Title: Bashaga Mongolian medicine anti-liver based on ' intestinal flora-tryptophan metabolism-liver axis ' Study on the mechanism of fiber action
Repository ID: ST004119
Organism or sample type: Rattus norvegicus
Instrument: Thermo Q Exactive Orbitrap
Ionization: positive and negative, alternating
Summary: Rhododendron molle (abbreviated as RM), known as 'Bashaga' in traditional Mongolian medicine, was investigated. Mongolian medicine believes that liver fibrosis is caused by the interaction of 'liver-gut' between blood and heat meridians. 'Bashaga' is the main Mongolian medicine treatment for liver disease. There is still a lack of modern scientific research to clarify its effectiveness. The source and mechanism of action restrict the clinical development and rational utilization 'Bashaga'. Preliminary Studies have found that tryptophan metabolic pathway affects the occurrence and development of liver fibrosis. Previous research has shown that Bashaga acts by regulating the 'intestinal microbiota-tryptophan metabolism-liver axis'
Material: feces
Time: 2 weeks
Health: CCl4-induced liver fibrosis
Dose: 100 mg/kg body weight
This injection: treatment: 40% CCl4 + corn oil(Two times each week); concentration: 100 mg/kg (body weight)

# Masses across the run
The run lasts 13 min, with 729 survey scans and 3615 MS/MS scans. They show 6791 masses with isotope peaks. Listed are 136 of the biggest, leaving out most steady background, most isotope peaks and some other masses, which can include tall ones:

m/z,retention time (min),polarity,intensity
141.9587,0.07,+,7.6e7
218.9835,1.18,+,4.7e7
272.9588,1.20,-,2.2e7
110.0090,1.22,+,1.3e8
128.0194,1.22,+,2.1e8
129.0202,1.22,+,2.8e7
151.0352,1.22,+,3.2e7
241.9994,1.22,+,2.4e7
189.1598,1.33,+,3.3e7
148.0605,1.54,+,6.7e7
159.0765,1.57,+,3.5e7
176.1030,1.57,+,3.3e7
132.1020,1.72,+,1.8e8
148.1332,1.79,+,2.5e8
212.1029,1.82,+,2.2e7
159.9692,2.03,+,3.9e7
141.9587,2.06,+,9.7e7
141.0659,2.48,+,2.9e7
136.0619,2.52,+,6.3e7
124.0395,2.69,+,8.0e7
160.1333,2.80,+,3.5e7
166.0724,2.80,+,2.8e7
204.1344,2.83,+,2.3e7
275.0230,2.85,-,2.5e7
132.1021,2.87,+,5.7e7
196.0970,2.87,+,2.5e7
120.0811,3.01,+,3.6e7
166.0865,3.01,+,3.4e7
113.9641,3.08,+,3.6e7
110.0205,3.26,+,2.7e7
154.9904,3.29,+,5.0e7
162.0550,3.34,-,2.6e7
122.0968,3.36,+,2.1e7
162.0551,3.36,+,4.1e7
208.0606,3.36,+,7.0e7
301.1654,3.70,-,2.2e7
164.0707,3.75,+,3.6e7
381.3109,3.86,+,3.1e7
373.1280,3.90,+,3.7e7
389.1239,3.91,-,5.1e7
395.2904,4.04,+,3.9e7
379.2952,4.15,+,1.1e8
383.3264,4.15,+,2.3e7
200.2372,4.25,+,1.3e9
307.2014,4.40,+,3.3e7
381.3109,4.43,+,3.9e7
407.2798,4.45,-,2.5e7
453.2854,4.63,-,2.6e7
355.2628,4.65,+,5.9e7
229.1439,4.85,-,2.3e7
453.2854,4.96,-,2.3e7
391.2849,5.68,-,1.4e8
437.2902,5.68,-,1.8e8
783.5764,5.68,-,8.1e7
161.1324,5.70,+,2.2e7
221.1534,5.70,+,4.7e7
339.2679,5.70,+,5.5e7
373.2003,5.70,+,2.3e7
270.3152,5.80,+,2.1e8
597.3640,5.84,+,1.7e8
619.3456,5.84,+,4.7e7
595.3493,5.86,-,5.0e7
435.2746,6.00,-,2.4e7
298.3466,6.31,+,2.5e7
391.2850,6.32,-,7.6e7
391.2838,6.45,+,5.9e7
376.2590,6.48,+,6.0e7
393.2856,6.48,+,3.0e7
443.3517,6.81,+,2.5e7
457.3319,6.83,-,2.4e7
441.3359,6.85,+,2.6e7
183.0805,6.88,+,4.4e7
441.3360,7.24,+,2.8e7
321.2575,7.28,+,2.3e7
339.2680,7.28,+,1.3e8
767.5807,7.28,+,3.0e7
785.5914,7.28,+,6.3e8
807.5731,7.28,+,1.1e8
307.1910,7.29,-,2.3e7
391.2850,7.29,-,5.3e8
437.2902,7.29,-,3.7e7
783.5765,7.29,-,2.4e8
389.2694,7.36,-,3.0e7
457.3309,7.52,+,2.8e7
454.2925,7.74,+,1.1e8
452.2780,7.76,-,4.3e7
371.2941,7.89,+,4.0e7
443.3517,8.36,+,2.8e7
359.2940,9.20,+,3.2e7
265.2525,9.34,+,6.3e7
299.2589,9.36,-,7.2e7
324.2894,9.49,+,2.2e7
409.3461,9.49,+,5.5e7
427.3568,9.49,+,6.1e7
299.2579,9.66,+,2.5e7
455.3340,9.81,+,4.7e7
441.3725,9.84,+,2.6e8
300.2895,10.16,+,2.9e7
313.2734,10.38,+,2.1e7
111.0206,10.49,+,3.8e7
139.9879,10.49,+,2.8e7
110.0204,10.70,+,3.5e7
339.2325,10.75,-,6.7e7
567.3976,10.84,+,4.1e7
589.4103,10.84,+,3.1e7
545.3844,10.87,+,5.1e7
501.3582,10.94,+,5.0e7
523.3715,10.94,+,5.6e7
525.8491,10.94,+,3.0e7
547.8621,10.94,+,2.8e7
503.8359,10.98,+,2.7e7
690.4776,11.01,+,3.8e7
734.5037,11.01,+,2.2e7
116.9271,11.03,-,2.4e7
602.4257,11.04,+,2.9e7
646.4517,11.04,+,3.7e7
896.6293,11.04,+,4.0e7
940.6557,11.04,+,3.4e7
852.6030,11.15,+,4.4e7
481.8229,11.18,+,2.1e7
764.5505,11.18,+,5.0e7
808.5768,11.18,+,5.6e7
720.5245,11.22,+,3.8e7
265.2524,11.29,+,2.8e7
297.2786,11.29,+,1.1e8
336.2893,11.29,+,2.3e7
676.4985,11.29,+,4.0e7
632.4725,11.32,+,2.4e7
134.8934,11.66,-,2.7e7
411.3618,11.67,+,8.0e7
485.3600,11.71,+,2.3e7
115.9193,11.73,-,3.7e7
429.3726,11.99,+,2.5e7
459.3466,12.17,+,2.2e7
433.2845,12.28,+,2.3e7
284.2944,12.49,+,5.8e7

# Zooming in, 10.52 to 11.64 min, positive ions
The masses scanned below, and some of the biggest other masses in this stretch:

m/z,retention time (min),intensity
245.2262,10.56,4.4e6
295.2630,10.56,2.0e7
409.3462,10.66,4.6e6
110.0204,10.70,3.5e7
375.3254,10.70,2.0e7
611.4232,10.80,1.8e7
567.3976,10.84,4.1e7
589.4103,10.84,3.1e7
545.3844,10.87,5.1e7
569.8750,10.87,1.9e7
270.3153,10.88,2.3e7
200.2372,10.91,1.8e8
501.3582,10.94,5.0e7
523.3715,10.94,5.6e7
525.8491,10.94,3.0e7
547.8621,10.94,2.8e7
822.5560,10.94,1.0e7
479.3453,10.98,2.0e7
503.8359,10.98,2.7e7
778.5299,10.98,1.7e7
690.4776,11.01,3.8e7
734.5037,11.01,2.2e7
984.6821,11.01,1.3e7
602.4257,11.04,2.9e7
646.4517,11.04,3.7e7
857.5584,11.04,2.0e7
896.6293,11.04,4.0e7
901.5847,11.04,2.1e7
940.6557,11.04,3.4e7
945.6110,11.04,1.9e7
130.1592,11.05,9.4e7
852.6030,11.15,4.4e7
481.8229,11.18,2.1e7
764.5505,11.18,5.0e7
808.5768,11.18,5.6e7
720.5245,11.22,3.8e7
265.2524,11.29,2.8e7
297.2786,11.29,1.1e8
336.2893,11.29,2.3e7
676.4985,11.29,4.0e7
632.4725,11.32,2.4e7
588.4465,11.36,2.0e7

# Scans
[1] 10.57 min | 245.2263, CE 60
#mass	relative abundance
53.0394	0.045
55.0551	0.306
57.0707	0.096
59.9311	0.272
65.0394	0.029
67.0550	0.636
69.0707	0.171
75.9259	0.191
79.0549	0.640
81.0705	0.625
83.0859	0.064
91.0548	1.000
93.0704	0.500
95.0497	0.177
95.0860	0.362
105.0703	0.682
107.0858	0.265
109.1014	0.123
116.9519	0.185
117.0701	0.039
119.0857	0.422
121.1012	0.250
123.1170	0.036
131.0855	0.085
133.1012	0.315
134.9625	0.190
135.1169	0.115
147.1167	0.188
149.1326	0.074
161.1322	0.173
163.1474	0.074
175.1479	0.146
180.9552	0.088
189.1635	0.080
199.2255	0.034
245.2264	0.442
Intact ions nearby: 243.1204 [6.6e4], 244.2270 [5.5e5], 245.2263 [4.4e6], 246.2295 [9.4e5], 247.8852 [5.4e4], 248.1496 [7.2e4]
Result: Composition C18H29+; not identified further.
Fragment ions:
- 245.2264: precursor
- 175.1479: C13H19+ (loss of C5H10)
- 161.1322: C12H17+ (loss of C6H12)
- 149.1326: C11H17+ (loss of C7H12)
- 147.1167: C11H15+ (loss of C7H14)
- 135.1169: C10H15+
- 133.1012: C10H13+
- 131.0855: C10H11+
- 121.1012: C9H13+
- 119.0857: C9H11+
- 109.1014: C8H13+
- 107.0858: C8H11+
- 105.0703: C8H9+
- 95.0860: C7H11+
- 93.0704: C7H9+
- 91.0548: C7H7+
- 83.0859: C6H11+
- 81.0705: C6H9+
- 79.0549: C6H7+
- 69.0707: C5H9+
- 67.0550: C5H7+
- 57.0707: C4H9+
- 55.0551: C4H7+
- 53.0394: C4H5+

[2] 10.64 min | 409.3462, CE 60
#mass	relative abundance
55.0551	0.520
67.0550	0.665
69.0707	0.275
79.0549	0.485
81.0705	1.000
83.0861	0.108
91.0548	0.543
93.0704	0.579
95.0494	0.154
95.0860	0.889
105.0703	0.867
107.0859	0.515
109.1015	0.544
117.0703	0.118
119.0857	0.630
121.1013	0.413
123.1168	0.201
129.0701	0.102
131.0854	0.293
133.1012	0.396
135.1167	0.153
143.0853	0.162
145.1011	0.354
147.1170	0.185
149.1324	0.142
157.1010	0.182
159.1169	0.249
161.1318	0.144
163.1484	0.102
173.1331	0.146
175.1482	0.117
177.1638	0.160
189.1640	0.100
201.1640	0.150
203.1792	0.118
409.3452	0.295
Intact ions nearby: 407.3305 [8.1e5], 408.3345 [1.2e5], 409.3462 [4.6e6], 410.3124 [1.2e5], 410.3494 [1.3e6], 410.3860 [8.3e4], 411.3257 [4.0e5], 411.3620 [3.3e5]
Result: Composition C29H45O+; not identified further.
Fragment ions:
- 409.3452: precursor
- 201.1640: C15H21+
- 189.1640: C14H21+
- 177.1638: C13H21+
- 175.1482: C13H19+
- 173.1331: C13H17+
- 163.1484: C12H19+
- 159.1169: C12H15+
- 157.1010: C12H13+
- 149.1324: C11H17+
- 147.1170: C11H15+
- 145.1011: C11H13+
- 143.0853: C11H11+
- 135.1167: C10H15+
- 133.1012: C10H13+
- 131.0854: C10H11+
- 129.0701: C10H9+
- 123.1168: C9H15+
- 121.1013: C9H13+
- 119.0857: C9H11+
- 117.0703: C9H9+
- 109.1015: C8H13+
- 107.0859: C8H11+
- 105.0703: C8H9+
- 95.0860: C7H11+
- 95.0494: C6H7O+
- 93.0704: C7H9+
- 91.0548: C7H7+
- 83.0861: C6H11+
- 81.0705: C6H9+
- 79.0549: C6H7+
- 69.0707: C5H9+
- 67.0550: C5H7+
- 55.0551: C4H7+

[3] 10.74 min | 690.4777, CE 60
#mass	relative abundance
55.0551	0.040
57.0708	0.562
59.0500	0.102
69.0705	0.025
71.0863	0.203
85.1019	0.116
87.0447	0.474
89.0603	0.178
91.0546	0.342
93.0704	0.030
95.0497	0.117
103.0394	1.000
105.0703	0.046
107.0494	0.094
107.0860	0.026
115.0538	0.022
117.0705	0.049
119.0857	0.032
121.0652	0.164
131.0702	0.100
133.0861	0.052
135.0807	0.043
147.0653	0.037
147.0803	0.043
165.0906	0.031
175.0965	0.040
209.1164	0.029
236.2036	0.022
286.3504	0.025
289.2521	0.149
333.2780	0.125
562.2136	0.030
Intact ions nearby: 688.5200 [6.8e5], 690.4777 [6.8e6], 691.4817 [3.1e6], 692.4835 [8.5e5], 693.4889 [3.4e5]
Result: C36H68NO11+; most likely C36H64O11 as [M+NH4]+. No structure assigned.
Structure candidates for C36H64O11 [M+NH4]+, most likely first:
- CCCCCCCCCCCCc1ccc(OCCOCCOCCOCCOCCOCCOCCOCCOCC(=O)O)cc1 (in silico), p=22%
- other, p=78%
Fragment ions:
- 175.0965: C8H15O4+
- 147.0803: C10H11O+
- 135.0807: C9H11O+
- 133.0861: C6H13O3+
- 131.0702: C6H11O3+
- 121.0652: C8H9O+
- 117.0705: C9H9+
- 107.0494: C7H7O+
- 105.0703: C8H9+
- 103.0394: C4H7O3+
- 95.0497: C6H7O+
- 91.0546: C7H7+
- 89.0603: C4H9O2+
- 87.0447: C4H7O2+
- 85.1019: C6H13+
- 71.0863: C5H11+
- 59.0500: C3H7O+
- 57.0708: C4H9+

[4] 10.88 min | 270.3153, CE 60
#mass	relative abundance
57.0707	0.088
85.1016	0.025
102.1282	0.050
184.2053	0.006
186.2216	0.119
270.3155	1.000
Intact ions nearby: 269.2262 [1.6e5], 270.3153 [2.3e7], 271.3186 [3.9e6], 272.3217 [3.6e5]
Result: Composition C18H40N+; not identified further. Class: Organonitrogen compounds.
Fragment ions:
- 270.3155: precursor
- 186.2216: C12H28N+ (loss of C6H12)
- 102.1282: C6H16N+
- 85.1016: C6H13+
- 57.0707: C4H9+

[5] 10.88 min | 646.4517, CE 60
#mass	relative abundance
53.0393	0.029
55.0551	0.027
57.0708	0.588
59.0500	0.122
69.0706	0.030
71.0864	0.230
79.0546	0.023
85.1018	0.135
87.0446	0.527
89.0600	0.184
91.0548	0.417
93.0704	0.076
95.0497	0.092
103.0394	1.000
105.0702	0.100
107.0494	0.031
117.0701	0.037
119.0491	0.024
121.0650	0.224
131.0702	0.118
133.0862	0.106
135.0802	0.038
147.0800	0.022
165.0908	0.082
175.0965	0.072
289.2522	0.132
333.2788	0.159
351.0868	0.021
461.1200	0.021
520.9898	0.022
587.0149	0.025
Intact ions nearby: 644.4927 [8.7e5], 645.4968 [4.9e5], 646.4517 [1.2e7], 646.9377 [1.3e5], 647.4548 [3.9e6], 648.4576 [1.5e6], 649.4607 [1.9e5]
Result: C34H64NO10+; most likely C34H60O10 as [M+NH4]+. No structure assigned.
Structure candidates for C34H60O10 [M+NH4]+, most likely first:
- CCCCCCCCCCCCc1ccc(OCCOCCOCCOCCOCCOCCOCCOCC(=O)O)cc1 (in silico), p=20%
- other, p=80%
Fragment ions:
- 175.0965: C8H15O4+
- 165.0908: C10H13O2+
- 131.0702: C6H11O3+
- 121.0650: C8H9O+
- 105.0702: C8H9+
- 103.0394: C4H7O3+
- 95.0497: C6H7O+
- 93.0704: C7H9+
- 91.0548: C7H7+
- 87.0446: C4H7O2+
- 85.1018: C6H13+
- 71.0864: C5H11+
- 59.0500: C3H7O+
- 57.0708: C4H9+

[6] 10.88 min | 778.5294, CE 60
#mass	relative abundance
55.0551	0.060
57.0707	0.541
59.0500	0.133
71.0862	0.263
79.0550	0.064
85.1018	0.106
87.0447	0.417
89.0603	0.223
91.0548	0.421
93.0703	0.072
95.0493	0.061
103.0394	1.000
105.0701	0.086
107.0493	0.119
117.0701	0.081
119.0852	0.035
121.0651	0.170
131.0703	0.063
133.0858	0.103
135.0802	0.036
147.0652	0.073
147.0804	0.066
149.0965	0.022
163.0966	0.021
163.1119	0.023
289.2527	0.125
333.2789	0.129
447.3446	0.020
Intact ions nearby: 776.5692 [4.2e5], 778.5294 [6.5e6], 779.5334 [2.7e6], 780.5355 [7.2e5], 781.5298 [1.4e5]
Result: By mass alone: 121.0651 C8H9O+, 117.0701 C9H9+, 107.0493 C7H7O+, 105.0701 C8H9+, 103.0394 C4H7O3+, 95.0493 C6H7O+, 93.0703 C7H9+, 91.0548 C7H7+, 89.0603 C4H9O2+, 87.0447 C4H7O2+, 85.1018 C6H13+, 79.0550 C6H7+, 71.0862 C5H11+. Often a marker: 91.0548 (benzyl or tropylium), 89.0603 (polyethylene glycol unit); isomers are possible. No formula scored well. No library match.

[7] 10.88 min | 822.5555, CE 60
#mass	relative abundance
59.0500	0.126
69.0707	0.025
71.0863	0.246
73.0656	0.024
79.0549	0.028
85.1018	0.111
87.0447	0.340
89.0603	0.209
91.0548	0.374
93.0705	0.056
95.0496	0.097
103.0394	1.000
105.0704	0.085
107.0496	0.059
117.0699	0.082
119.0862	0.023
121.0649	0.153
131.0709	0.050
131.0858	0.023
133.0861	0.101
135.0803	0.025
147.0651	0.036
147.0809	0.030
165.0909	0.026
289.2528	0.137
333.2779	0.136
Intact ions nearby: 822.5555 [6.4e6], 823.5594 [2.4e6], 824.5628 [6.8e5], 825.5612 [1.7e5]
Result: By mass alone: 133.0861 C6H13O3+, 131.0709 C6H11O3+, 121.0649 C8H9O+, 117.0699 C9H9+, 107.0496 C7H7O+, 105.0704 C8H9+, 103.0394 C4H7O3+, 95.0496 C6H7O+, 93.0705 C7H9+, 91.0548 C7H7+, 89.0603 C4H9O2+, 87.0447 C4H7O2+, 85.1018 C6H13+. Often a marker: 91.0548 (benzyl or tropylium), 89.0603 (polyethylene glycol unit); isomers are possible. No formula scored well. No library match.

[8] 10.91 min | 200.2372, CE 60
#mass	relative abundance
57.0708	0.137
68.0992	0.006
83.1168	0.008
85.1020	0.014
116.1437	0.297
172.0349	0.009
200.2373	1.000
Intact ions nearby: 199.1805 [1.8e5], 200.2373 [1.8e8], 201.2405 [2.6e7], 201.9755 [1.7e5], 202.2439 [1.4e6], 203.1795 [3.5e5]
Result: Composition C13H30N+; not identified further.
Fragment ions:
- 200.2373: precursor
- 116.1437: C7H18N+ (loss of C6H12)
- 85.1020: C6H13+
- 57.0708: C4H9+

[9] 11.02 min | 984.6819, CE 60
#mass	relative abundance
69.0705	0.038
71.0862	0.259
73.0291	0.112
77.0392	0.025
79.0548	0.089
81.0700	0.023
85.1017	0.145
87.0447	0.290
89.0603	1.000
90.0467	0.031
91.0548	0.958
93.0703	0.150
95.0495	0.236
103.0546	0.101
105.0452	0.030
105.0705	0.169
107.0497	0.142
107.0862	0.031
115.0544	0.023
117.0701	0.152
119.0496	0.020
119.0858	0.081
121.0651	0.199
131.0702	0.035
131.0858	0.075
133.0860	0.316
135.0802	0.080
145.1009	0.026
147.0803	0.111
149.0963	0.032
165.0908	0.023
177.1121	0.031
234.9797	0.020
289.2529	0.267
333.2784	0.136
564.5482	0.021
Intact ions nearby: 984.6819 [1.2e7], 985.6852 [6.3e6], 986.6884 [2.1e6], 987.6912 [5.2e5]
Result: By mass alone: 133.0860 C6H13O3+, 131.0858 C10H11+, 121.0651 C8H9O+, 119.0858 C9H11+, 117.0701 C9H9+, 107.0497 C7H7O+, 105.0705 C8H9+, 103.0546 C8H7+, 95.0495 C6H7O+, 93.0703 C7H9+, 91.0548 C7H7+, 89.0603 C4H9O2+, 87.0447 C4H7O2+, 85.1017 C6H13+, 79.0548 C6H7+, 73.0291 C3H5O2+, 71.0862 C5H11+. Often a marker: 133.0860 (polyethylene glycol unit), 91.0548 (benzyl or tropylium), 89.0603 (polyethylene glycol unit); isomers are possible. No formula scored well. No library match.

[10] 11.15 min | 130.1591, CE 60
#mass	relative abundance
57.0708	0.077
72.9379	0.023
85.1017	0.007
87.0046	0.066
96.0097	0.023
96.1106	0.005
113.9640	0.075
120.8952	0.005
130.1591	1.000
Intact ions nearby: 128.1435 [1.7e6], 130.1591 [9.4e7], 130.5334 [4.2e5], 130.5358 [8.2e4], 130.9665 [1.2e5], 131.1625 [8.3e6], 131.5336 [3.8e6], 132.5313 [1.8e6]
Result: Ion formula probably C8H20N+.

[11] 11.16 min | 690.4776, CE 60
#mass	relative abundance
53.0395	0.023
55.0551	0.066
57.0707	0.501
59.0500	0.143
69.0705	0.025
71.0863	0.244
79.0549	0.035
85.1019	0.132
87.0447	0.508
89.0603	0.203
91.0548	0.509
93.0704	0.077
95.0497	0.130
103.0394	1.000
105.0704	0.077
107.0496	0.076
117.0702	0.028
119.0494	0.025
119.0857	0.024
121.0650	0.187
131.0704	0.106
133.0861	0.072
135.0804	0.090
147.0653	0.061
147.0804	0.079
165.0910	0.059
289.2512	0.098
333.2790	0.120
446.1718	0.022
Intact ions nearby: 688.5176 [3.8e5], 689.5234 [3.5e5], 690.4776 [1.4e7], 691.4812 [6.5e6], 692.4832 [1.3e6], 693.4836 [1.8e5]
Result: C36H68NO11+; most likely C36H64O11 as [M+NH4]+. No structure assigned.
Structure candidates for C36H64O11 [M+NH4]+, most likely first:
- CCCCCCCCCCCCc1ccc(OCCOCCOCCOCCOCCOCCOCCOCCOCC(=O)O)cc1 (in silico), p=22%
- other, p=78%
Fragment ions:
- 165.0910: C10H13O2+
- 147.0804: C10H11O+
- 147.0653: C6H11O4+
- 135.0804: C9H11O+
- 133.0861: C6H13O3+
- 131.0704: C6H11O3+
- 121.0650: C8H9O+
- 107.0496: C7H7O+
- 105.0704: C8H9+
- 103.0394: C4H7O3+
- 95.0497: C6H7O+
- 93.0704: C7H9+
- 91.0548: C7H7+
- 89.0603: C4H9O2+
- 87.0447: C4H7O2+
- 85.1019: C6H13+
- 71.0863: C5H11+
- 59.0500: C3H7O+
- 57.0707: C4H9+
- 55.0551: C4H7+

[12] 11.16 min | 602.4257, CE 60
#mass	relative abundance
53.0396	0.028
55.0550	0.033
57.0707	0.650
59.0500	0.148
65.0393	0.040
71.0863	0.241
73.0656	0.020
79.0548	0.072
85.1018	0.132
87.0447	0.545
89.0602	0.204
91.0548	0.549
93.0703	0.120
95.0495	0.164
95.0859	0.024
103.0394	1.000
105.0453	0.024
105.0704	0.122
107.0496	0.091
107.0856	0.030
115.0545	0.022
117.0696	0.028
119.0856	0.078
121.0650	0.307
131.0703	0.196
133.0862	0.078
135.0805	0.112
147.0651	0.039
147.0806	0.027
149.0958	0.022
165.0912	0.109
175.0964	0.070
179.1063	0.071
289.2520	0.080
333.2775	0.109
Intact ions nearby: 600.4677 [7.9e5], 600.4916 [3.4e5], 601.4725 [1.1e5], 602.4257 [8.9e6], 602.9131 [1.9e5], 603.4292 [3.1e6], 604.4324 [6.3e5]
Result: C32H60NO9+; most likely C32H56O9 as [M+NH4]+. No structure assigned. Class: Phenol ethers.
Structure candidates for C32H56O9 [M+NH4]+, most likely first:
- CCCCCCCCCCCCc1ccc(OCCOCCOCCOCCOCCOCCOCC(=O)O)cc1 (in silico), p=19%
- CCCCCCCCCCc1ccc(OCCOCCOCCOCCOCCOCCOCCC(=O)OC)cc1 (in silico), p=3%
- other, p=78%
Fragment ions:
- 175.0964: C8H15O4+
- 165.0912: C10H13O2+
- 135.0805: C9H11O+
- 131.0703: C6H11O3+
- 121.0650: C8H9O+
- 119.0856: C9H11+
- 107.0496: C7H7O+
- 105.0704: C8H9+
- 103.0394: C4H7O3+
- 95.0495: C6H7O+
- 93.0703: C7H9+
- 91.0548: C7H7+
- 87.0447: C4H7O2+
- 85.1018: C6H13+
- 79.0548: C6H7+
- 71.0863: C5H11+
- 65.0393: C5H5+
- 59.0500: C3H7O+
- 57.0707: C4H9+

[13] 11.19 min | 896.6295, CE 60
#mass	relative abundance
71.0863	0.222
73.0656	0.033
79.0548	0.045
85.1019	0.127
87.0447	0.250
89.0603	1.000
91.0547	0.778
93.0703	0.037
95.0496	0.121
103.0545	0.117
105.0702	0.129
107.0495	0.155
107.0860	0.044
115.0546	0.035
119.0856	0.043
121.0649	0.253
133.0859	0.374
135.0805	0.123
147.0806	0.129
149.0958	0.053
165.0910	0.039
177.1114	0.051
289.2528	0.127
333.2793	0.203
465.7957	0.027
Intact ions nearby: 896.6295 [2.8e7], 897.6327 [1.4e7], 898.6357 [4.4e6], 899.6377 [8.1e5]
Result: By mass alone: 147.0806 C10H11O+, 121.0649 C8H9O+, 107.0495 C7H7O+, 105.0702 C8H9+, 103.0545 C8H7+, 95.0496 C6H7O+, 91.0547 C7H7+, 89.0603 C4H9O2+, 87.0447 C4H7O2+, 85.1019 C6H13+. Often a marker: 91.0547 (benzyl or tropylium), 89.0603 (polyethylene glycol unit); isomers are possible. No formula scored well. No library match.

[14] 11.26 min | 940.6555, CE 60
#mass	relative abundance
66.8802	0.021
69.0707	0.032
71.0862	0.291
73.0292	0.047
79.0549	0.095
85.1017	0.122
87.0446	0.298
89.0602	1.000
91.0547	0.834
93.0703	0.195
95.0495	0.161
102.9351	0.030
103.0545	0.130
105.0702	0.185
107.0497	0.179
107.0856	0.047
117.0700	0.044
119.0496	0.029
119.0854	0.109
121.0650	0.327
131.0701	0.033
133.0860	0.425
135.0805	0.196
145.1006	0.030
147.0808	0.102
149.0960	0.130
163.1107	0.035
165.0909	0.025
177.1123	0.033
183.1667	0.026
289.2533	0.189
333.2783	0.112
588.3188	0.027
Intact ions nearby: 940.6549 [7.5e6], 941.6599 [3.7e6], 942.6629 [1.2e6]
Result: By mass alone: 147.0808 C10H11O+, 133.0860 C6H13O3+, 121.0650 C8H9O+, 107.0497 C7H7O+, 105.0702 C8H9+, 103.0545 C8H7+, 95.0495 C6H7O+, 93.0703 C7H9+, 91.0547 C7H7+, 89.0602 C4H9O2+, 87.0446 C4H7O2+, 85.1017 C6H13+, 79.0549 C6H7+, 71.0862 C5H11+. Often a marker: 133.0860 (polyethylene glycol unit), 91.0547 (benzyl or tropylium), 89.0602 (polyethylene glycol unit); isomers are possible. No formula scored well. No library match.

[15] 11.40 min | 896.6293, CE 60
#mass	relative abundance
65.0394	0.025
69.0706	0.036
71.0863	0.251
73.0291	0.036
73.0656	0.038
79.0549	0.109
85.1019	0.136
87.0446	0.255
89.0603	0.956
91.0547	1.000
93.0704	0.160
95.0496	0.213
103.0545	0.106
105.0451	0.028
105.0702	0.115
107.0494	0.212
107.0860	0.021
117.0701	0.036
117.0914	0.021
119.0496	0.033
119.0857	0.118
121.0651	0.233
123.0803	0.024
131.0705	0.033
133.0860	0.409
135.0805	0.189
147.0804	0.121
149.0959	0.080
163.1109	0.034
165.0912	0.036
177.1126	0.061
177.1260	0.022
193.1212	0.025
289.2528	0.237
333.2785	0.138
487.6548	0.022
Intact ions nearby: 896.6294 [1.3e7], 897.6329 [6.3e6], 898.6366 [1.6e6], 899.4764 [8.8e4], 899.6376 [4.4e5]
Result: By mass alone: 121.0651 C8H9O+, 119.0857 C9H11+, 107.0494 C7H7O+, 105.0702 C8H9+, 103.0545 C8H7+, 95.0496 C6H7O+, 93.0704 C7H9+, 91.0547 C7H7+, 89.0603 C4H9O2+, 87.0446 C4H7O2+, 85.1019 C6H13+, 79.0549 C6H7+. Often a marker: 91.0547 (benzyl or tropylium), 89.0603 (polyethylene glycol unit); isomers are possible. No formula scored well. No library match.

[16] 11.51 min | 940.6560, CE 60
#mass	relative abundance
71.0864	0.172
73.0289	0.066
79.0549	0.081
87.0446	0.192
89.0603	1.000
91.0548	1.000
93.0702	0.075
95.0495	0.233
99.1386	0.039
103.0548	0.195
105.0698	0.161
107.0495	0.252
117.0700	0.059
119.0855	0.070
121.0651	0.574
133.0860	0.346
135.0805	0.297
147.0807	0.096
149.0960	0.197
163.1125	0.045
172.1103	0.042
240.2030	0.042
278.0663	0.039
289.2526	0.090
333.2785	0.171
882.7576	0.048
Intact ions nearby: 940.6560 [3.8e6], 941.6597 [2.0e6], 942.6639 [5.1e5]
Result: By mass alone: 147.0807 C10H11O+, 121.0651 C8H9O+, 117.0700 C9H9+, 107.0495 C7H7O+, 105.0698 C8H9+, 103.0548 C8H7+, 95.0495 C6H7O+, 93.0702 C7H9+, 91.0548 C7H7+, 89.0603 C4H9O2+, 87.0446 C4H7O2+, 79.0549 C6H7+, 73.0289 C3H5O2+. Often a marker: 91.0548 (benzyl or tropylium), 89.0603 (polyethylene glycol unit); isomers are possible. No formula scored well. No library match.

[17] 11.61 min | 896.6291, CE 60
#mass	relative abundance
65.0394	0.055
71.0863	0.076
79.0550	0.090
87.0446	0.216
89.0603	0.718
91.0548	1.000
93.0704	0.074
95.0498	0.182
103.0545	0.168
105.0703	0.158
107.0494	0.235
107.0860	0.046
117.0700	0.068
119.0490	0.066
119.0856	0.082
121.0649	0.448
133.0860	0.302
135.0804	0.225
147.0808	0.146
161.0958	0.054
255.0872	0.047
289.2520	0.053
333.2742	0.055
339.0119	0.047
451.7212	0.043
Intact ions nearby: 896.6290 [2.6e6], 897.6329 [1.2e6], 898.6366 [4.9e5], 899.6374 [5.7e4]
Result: By mass alone: 133.0860 C6H13O3+, 121.0649 C8H9O+, 119.0856 C9H11+, 117.0700 C9H9+, 107.0494 C7H7O+, 105.0703 C8H9+, 103.0545 C8H7+, 95.0498 C6H7O+, 93.0704 C7H9+, 91.0548 C7H7+, 89.0603 C4H9O2+, 87.0446 C4H7O2+, 79.0550 C6H7+, 71.0863 C5H11+. Often a marker: 133.0860 (polyethylene glycol unit), 91.0548 (benzyl or tropylium), 89.0603 (polyethylene glycol unit); isomers are possible. No formula scored well. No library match.

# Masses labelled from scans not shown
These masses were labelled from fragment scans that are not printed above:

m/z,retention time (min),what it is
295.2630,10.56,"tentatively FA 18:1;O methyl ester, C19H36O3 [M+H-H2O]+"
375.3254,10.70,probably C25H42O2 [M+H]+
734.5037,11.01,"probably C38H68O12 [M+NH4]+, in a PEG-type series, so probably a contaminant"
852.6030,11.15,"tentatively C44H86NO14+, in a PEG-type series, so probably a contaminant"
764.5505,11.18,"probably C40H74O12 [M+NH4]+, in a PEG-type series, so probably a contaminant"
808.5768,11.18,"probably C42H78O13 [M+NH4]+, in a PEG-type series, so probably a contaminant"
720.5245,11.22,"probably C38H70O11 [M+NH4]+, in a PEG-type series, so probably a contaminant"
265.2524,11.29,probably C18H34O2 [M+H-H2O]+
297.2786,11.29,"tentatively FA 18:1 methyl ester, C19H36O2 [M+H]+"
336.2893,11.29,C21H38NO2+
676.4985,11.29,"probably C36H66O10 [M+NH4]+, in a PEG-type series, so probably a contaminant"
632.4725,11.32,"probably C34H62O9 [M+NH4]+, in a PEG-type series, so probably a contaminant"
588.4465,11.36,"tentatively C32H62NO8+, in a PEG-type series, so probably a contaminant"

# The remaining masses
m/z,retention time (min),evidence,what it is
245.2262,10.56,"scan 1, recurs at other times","C18H29+ (perhaps background, or a peak's tail)"
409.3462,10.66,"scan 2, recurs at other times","C29H45O+ (perhaps background, or a peak's tail)"
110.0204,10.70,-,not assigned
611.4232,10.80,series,"probably a PEG-type polymer or detergent, in a series with steps of C2H4O"
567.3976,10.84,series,"probably a PEG-type polymer or detergent, in a series with steps of C2H4O"
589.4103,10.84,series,"probably a PEG-type polymer or detergent, in a series with steps of C2H4O"
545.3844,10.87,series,"probably a PEG-type polymer or detergent, in a series with steps of C2H4O"
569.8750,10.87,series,"probably a PEG-type polymer or detergent, in a series with steps of C2H4O"
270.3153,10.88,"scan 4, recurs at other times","C18H40N+ (perhaps background, or a peak's tail)"
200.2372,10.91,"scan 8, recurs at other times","C13H30N+ (perhaps background, or a peak's tail)"
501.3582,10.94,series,"probably a PEG-type polymer or detergent, in a series with steps of C2H4O"
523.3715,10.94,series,"probably a PEG-type polymer or detergent, in a series with steps of C2H4O"
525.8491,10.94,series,"probably a PEG-type polymer or detergent, in a series with steps of C2H4O"
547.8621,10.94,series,"probably a PEG-type polymer or detergent, in a series with steps of C2H4O"
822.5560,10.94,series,"probably a PEG-type polymer or detergent, in a series with steps of C2H4O"
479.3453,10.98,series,"probably a PEG-type polymer or detergent, in a series with steps of C2H4O"
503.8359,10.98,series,"probably a PEG-type polymer or detergent, in a series with steps of C2H4O"
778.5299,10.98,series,"probably a PEG-type polymer or detergent, in a series with steps of C2H4O"
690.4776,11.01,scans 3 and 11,"probably C36H64O11 [M+NH4]+, in a PEG-type series, so probably a contaminant"
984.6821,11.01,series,"probably a PEG-type polymer or detergent, in a series with steps of C2H4O"
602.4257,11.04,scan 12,"probably C32H56O9 [M+NH4]+, in a PEG-type series, so probably a contaminant"
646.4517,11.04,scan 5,"probably C34H60O10 [M+NH4]+, in a PEG-type series, so probably a contaminant"
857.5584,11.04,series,"probably a PEG-type polymer or detergent, in a series with steps of C2H4O"
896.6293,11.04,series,"probably a PEG-type polymer or detergent, in a series with steps of C2H4O"
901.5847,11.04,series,"probably a PEG-type polymer or detergent, in a series with steps of C2H4O"
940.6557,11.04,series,"probably a PEG-type polymer or detergent, in a series with steps of C2H4O"
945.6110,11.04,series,"probably a PEG-type polymer or detergent, in a series with steps of C2H4O"
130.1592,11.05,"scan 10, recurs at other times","tentatively C8H20N+ (perhaps background, or a peak's tail)"
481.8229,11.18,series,"probably a PEG-type polymer or detergent, in a series with steps of C2H4O"